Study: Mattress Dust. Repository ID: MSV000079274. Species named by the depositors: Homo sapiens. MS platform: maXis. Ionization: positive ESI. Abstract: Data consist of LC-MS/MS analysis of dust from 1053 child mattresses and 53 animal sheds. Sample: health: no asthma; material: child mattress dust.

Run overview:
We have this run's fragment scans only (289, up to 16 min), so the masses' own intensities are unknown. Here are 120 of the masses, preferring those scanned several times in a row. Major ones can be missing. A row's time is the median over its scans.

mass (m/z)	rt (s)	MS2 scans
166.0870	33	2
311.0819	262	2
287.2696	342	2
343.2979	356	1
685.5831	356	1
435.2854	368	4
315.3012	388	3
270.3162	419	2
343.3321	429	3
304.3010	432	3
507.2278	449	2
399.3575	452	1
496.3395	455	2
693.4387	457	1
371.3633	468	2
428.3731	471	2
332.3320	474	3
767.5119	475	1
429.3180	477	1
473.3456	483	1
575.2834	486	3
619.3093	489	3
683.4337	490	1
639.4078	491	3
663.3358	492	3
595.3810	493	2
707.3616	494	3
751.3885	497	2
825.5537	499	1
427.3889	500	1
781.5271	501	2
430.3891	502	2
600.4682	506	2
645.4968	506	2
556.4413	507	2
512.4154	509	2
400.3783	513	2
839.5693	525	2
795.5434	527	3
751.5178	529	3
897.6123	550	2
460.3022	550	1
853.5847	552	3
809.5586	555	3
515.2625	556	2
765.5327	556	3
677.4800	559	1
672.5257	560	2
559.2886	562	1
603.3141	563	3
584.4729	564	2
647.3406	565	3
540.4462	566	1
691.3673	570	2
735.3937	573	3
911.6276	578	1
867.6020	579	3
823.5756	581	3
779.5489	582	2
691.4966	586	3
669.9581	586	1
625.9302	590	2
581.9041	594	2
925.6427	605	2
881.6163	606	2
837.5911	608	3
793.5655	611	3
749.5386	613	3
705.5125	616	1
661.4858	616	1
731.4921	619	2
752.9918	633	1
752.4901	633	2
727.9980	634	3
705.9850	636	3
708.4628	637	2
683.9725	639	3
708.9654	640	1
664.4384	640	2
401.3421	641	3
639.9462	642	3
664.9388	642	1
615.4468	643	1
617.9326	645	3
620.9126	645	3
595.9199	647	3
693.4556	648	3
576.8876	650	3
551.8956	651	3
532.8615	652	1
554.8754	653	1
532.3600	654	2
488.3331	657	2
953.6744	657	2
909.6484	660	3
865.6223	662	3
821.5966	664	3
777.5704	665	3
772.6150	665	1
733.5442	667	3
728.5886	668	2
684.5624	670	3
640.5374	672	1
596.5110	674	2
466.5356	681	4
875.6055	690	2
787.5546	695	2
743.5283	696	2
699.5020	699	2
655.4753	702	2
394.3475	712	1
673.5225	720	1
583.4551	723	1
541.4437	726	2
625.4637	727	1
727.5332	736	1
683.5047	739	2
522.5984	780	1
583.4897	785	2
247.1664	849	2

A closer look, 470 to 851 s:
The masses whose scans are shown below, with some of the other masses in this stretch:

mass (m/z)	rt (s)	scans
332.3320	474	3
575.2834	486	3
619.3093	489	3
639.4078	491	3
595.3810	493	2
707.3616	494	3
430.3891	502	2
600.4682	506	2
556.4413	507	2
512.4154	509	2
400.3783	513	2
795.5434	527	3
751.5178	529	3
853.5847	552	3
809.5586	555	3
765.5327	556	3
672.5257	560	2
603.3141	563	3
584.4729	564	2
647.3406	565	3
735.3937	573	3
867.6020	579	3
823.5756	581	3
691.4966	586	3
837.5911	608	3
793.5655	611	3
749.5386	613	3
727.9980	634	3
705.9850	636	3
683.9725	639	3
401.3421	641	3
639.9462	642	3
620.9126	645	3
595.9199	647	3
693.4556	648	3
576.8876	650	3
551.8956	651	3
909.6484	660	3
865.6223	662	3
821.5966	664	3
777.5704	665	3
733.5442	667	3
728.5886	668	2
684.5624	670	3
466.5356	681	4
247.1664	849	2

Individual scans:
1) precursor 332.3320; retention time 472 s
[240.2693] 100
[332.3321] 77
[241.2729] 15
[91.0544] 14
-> Tentatively Benzyl-dimethyl-tetradecylammonium, CCCCCCCCCCCCCC[N+](C)(C)Cc1ccccc1 or a related isomer (C23H42N, [M]+). Confidence 0.65.
Candidates, with the chance of each: Benzyl-dimethyl-tetradecylammonium, CCCCCCCCCCCCCC[N+](C)(C)Cc1ccccc1 as [M]+ (0.36); N-benzylhexadecan-1-amine, CCCCCCCCCCCCCCCCNCc1ccccc1 as [M+H]+ (0.03); other (0.61)
Peak assignments: 91.0544 C7H7+; 240.2693 C16H34N+ loss of C7H8; 332.3321 C23H42N+ (precursor)

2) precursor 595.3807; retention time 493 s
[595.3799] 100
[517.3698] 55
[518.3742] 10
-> Best ion formula, uncertain: C31H56NaO9+. This ion alone may not settle the call.

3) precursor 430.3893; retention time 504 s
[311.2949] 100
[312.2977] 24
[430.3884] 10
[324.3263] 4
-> Tentatively bis(2-hydroxyethyl)-methyl-(2-octadecanoyloxyethyl)azanium, CCCCCCCCCCCCCCCCCC(=O)OCC[N+](C)(CCO)CCO or a related isomer (C25H52NO4, [M]+). Confidence 0.62.
Peak assignments: 311.2949 C20H39O2+ loss of C5H13NO2; 324.3263 C21H42NO+ loss of C4H10O3; 430.3884 C25H52NO4+ (precursor)

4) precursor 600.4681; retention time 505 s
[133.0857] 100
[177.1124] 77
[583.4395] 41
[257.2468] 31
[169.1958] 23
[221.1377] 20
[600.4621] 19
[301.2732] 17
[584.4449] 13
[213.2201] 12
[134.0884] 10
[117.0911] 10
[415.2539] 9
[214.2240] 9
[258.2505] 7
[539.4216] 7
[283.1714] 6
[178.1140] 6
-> Tentatively Polidocanol, CCCCCCCCCCCCOCCOCCOCCOCCOCCOCCOCCOCCOCCO or a related isomer (C30H62O10, [M+NH4]+). Confidence 0.58. Likely class: Organooxygen compounds.
Peak assignments: 117.0911 C6H13O2+; 169.1958 C12H25+; 213.2201 C14H29O+; 221.1377 C10H21O5+; 257.2468 C16H33O2+; 283.1714 C19H23O2+; 301.2732 C18H37O3+; 415.2539 C18H39O10+ loss of C12H27N; 583.4395 C30H63O10+ loss of NH3; 600.4621 C30H66NO10+ (precursor)

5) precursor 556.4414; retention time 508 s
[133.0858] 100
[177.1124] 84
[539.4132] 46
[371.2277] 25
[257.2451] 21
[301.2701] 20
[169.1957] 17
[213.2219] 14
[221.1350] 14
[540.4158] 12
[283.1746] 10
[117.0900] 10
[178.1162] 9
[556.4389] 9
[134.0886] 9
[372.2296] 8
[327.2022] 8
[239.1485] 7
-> Tentatively Octaethylene glycol monododecyl ether, CCCCCCCCCCCCOCCOCCOCCOCCOCCOCCOCCOCCO or a related isomer (C28H58O9, [M+NH4]+). Confidence 0.60. Likely class: Organooxygen compounds.
Peak assignments: 117.0900 C6H13O2+; 169.1957 C12H25+; 213.2219 C14H29O+; 239.1485 C10H23O6+; 257.2451 C16H33O2+; 283.1746 C12H27O7+; 301.2701 C18H37O3+; 327.2022 C14H31O8+; 371.2277 C16H35O9+ loss of C12H27N; 539.4132 C28H59O9+ loss of NH3; 556.4389 C28H62NO9+ (precursor)

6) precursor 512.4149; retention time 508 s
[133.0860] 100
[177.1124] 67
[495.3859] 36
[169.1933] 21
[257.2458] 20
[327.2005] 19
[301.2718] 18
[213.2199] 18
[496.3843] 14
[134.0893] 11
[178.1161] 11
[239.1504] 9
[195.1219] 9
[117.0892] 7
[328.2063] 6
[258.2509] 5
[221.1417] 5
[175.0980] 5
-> Tentatively Dodecylheptaglycol, CCCCCCCCCCCCOCCOCCOCCOCCOCCOCCOCCO or a related isomer (C26H54O8, [M+NH4]+). Confidence 0.64.
Peak assignments: 117.0892 C6H13O2+; 169.1933 C12H25+; 175.0980 C8H15O4+; 195.1219 C8H19O5+; 213.2199 C14H29O+; 239.1504 C10H23O6+; 257.2458 C16H33O2+; 327.2005 C14H31O8+ loss of C12H27N; 495.3859 C26H55O8+ loss of NH3; 496.3843 C25H54NO8+ loss of CH4

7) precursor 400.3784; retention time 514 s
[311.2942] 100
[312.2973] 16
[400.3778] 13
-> Tentatively 2-hydroxyethyl-dimethyl-(2-octadecanoyloxyethyl)azanium, CCCCCCCCCCCCCCCCCC(=O)OCC[N+](C)(C)CCO or a related isomer (C24H50NO3, [M]+). Confidence 0.59.
Peak assignments: 311.2942 C20H39O2+ loss of C4H11NO; 400.3778 C24H50NO3+ (precursor)

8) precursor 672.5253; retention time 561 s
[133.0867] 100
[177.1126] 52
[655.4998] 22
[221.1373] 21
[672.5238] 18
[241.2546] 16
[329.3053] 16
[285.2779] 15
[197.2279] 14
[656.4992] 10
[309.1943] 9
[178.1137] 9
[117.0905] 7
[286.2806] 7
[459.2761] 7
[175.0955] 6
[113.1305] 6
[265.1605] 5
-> Tentatively CCCCCCCCCCCCCCOCCOCCOCCOCCOCCOCCOCCOCCOCCOCCO or a related isomer (C34H70O11, [M+NH4]+). Confidence 0.51. Likely class: Organooxygen compounds.
Peak assignments: 113.1305 C8H17+; 117.0905 C6H13O2+; 175.0955 C8H15O4+; 197.2279 C14H29+; 221.1373 C10H21O5+; 241.2546 C16H33O+; 265.1605 C19H21O+; 285.2779 C18H37O2+; 329.3053 C20H41O3+; 459.2761 C20H43O11+; 655.4998 C34H71O11+ loss of NH3; 656.4992 C33H70NO11+ loss of CH4; 672.5238 C34H74NO11+ (precursor)

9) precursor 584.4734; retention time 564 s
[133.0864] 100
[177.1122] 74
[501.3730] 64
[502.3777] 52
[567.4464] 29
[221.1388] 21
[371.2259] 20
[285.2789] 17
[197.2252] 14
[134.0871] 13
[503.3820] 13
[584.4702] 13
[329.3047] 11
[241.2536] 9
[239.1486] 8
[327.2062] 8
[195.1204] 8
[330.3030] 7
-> Tentatively CCCCCCCCCCCCCCOCCOCCOCCOCCOCCOCCOCCOCCO or a related isomer (C30H62O9, [M+NH4]+). Confidence 0.51. Likely class: Organooxygen compounds.
Candidates for C30H62O9 [M+NH4]+, with the chance of each: CCCCCCCCCCCCCCOCCOCCOCCOCCOCCOCCOCCOCCO (0.41); other (0.59)
Peak assignments: 195.1204 C8H19O5+; 197.2252 C14H29+; 221.1388 C10H21O5+; 239.1486 C10H23O6+; 241.2536 C16H33O+; 285.2789 C18H37O2+; 371.2259 C16H35O9+; 567.4464 C30H63O9+ loss of NH3; 584.4702 C30H66NO9+ (precursor)

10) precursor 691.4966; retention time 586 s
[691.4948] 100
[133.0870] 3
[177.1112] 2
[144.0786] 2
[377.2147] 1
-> Ion C35H72NaO11+, likely [M+Na]+ of C35H72O11; structure open. This scan alone may not settle the call. Confidence 0.75.
Candidates for C35H72O11 [M+Na]+, with the chance of each: CCCCCCCCCCCCCCCOCCOCCOCCOCCOCCOCCOCCOCCOCCOCCO (0.32); CCCCCCCCCCCCCOCCOCCOCCOCCOCCOCCOCCOCCOCCOCCOCC (0.06); CCCCCCCCCCCCOCC(C)OCC(C)OCC(C)OCCOCCOCCOCCOCCOCCOCCO (0.03); other (0.59)

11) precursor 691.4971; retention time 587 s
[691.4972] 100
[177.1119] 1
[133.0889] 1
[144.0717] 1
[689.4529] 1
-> Best ion formula, uncertain: C35H72NaO11+. This scan alone may not settle the call.

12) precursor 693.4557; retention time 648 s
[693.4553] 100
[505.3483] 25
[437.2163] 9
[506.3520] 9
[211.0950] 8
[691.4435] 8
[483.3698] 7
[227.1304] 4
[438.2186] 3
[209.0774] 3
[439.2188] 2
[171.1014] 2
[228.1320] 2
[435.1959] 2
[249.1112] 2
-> Best ion formula, uncertain: C37H66NaO10+.
Peak assignments: 171.1014 C9H15O3+; 209.0774 C9H14NaO4+; 435.1959 C21H32NaO8+; 437.2163 C21H34NaO8+; 693.4553 C37H66NaO10+ (precursor)

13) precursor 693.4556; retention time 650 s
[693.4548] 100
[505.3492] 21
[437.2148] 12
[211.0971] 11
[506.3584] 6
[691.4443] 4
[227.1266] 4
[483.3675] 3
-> Best ion formula, uncertain: C37H66NaO10+.
Peak assignments: 211.0971 C11H15O4+; 437.2148 C21H34NaO8+; 693.4548 C37H66NaO10+ (precursor)

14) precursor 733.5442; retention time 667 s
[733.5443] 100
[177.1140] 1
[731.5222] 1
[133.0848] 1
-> Tentatively CCCCCCCCCCCCCCCCCCOCCOCCOCCOCCOCCOCCOCCOCCOCCOCCO or a related isomer (C38H78O11, [M+Na]+). Confidence 0.54.

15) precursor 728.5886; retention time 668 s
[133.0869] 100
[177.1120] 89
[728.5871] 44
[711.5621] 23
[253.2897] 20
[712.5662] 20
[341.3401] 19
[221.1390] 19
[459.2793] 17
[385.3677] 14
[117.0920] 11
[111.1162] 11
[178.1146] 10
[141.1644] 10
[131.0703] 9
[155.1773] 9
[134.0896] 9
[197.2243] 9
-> Comes out with scan 14, and the two masses fit one molecule, C38H78O11, as [M+Na]+ there and [M+NH4]+ here. Without that clue: Mass differences fit NH3 to 711.5621. Low-mass fragments fit 141.1644 C10H21+, 111.1162 C8H15+.

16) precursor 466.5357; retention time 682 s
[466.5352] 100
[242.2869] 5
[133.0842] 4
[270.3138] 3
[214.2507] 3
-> Best ion formula, uncertain: C32H68N+. Confidence 0.90.
Peak assignments: 214.2507 C14H32N+; 242.2869 C16H36N+; 270.3138 C18H40N+ loss of C14H28; 466.5352 C32H68N+ (precursor)

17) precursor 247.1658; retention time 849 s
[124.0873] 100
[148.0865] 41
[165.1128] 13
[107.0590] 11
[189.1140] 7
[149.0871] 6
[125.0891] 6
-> Best ion formula, uncertain: C12H19N6+. Confidence 0.74.
Peak assignments: 107.0590 C6H7N2+ loss of C6H12N4; 124.0873 C6H10N3+ loss of C6H9N3; 148.0865 C8H10N3+ loss of C4H9N3; 165.1128 C8H13N4+ loss of C4H6N2; 189.1140 C10H13N4+ loss of C2H6N2

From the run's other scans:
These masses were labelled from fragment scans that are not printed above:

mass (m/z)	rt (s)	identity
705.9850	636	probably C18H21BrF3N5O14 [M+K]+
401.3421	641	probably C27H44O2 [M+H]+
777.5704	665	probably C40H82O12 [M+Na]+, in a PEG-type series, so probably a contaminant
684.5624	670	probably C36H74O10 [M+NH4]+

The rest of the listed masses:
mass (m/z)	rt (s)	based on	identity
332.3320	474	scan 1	tentatively Benzyl-dimethyl-tetradecylammonium or an isomer, C23H42N [M]+, usually a lab contaminant
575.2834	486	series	probably an ethoxylated polymer, in a series with steps of C2H4O
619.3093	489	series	probably an ethoxylated polymer, in a series with steps of C2H4O
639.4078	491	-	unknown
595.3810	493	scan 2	tentatively C31H56NaO9+
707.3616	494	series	probably an ethoxylated polymer, in a series with steps of C2H4O
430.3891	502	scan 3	tentatively bis(2-hydroxyethyl)-methyl-(2-octadecanoyloxyethyl)azanium or an isomer, C25H52NO4 [M]+, usually a lab contaminant
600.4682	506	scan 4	tentatively Polidocanol or an isomer, C30H62O10 [M+NH4]+, usually a lab contaminant
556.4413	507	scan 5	tentatively Octaethylene glycol monododecyl ether or an isomer, C28H58O9 [M+NH4]+, usually a lab contaminant
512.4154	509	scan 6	tentatively Dodecylheptaglycol or an isomer, C26H54O8 [M+NH4]+, usually a lab contaminant
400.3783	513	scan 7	tentatively 2-hydroxyethyl-dimethyl-(2-octadecanoyloxyethyl)azanium or an isomer, C24H50NO3 [M]+, usually a lab contaminant
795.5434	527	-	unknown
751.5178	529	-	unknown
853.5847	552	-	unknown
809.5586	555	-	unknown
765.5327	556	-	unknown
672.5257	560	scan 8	tentatively CCCCCCCCCCCCCCOCCOCCOCCOCCOCCOCCOCCOCCOCCOCCO or an isomer, C34H70O11 [M+NH4]+, usually a lab contaminant
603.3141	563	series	probably an ethoxylated polymer, in a series with steps of C2H4O
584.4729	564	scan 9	tentatively CCCCCCCCCCCCCCOCCOCCOCCOCCOCCOCCOCCOCCO or an isomer, C30H62O9 [M+NH4]+, usually a lab contaminant
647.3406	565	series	probably an ethoxylated polymer, in a series with steps of C2H4O
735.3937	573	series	probably an ethoxylated polymer, in a series with steps of C2H4O
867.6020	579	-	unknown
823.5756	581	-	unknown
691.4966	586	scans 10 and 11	probably C35H72O11 [M+Na]+
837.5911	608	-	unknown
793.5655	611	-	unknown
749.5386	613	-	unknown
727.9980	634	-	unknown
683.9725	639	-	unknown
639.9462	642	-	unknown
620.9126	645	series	probably an ethoxylated polymer, in a series with steps of C2H4O
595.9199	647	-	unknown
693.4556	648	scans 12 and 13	tentatively C37H66NaO10+
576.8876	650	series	probably an ethoxylated polymer, in a series with steps of C2H4O
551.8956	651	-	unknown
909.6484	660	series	probably an ethoxylated polymer, in a series with steps of C2H4O
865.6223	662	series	probably an ethoxylated polymer, in a series with steps of C2H4O
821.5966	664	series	probably an ethoxylated polymer, in a series with steps of C2H4O
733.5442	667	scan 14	tentatively CCCCCCCCCCCCCCCCCCOCCOCCOCCOCCOCCOCCOCCOCCOCCOCCO or an isomer, C38H78O11 [M+Na]+, usually a lab contaminant
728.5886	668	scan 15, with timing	probably [M+NH4]+ of the molecule that gives 733.5442 (C38H78O11), usually a lab contaminant
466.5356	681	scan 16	tentatively C32H68N+
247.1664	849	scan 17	tentatively C12H19N6+

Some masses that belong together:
- At 667 s, 2 masses probably come from one molecule, tentatively CCCCCCCCCCCCCCCCCCOCCOCCOCCOCCOCCOCCOCCOCCOCCOCCO or an isomer (C38H78O11), usually a lab contaminant: 733.5442 [M+Na]+ and 728.5886 [M+NH4]+.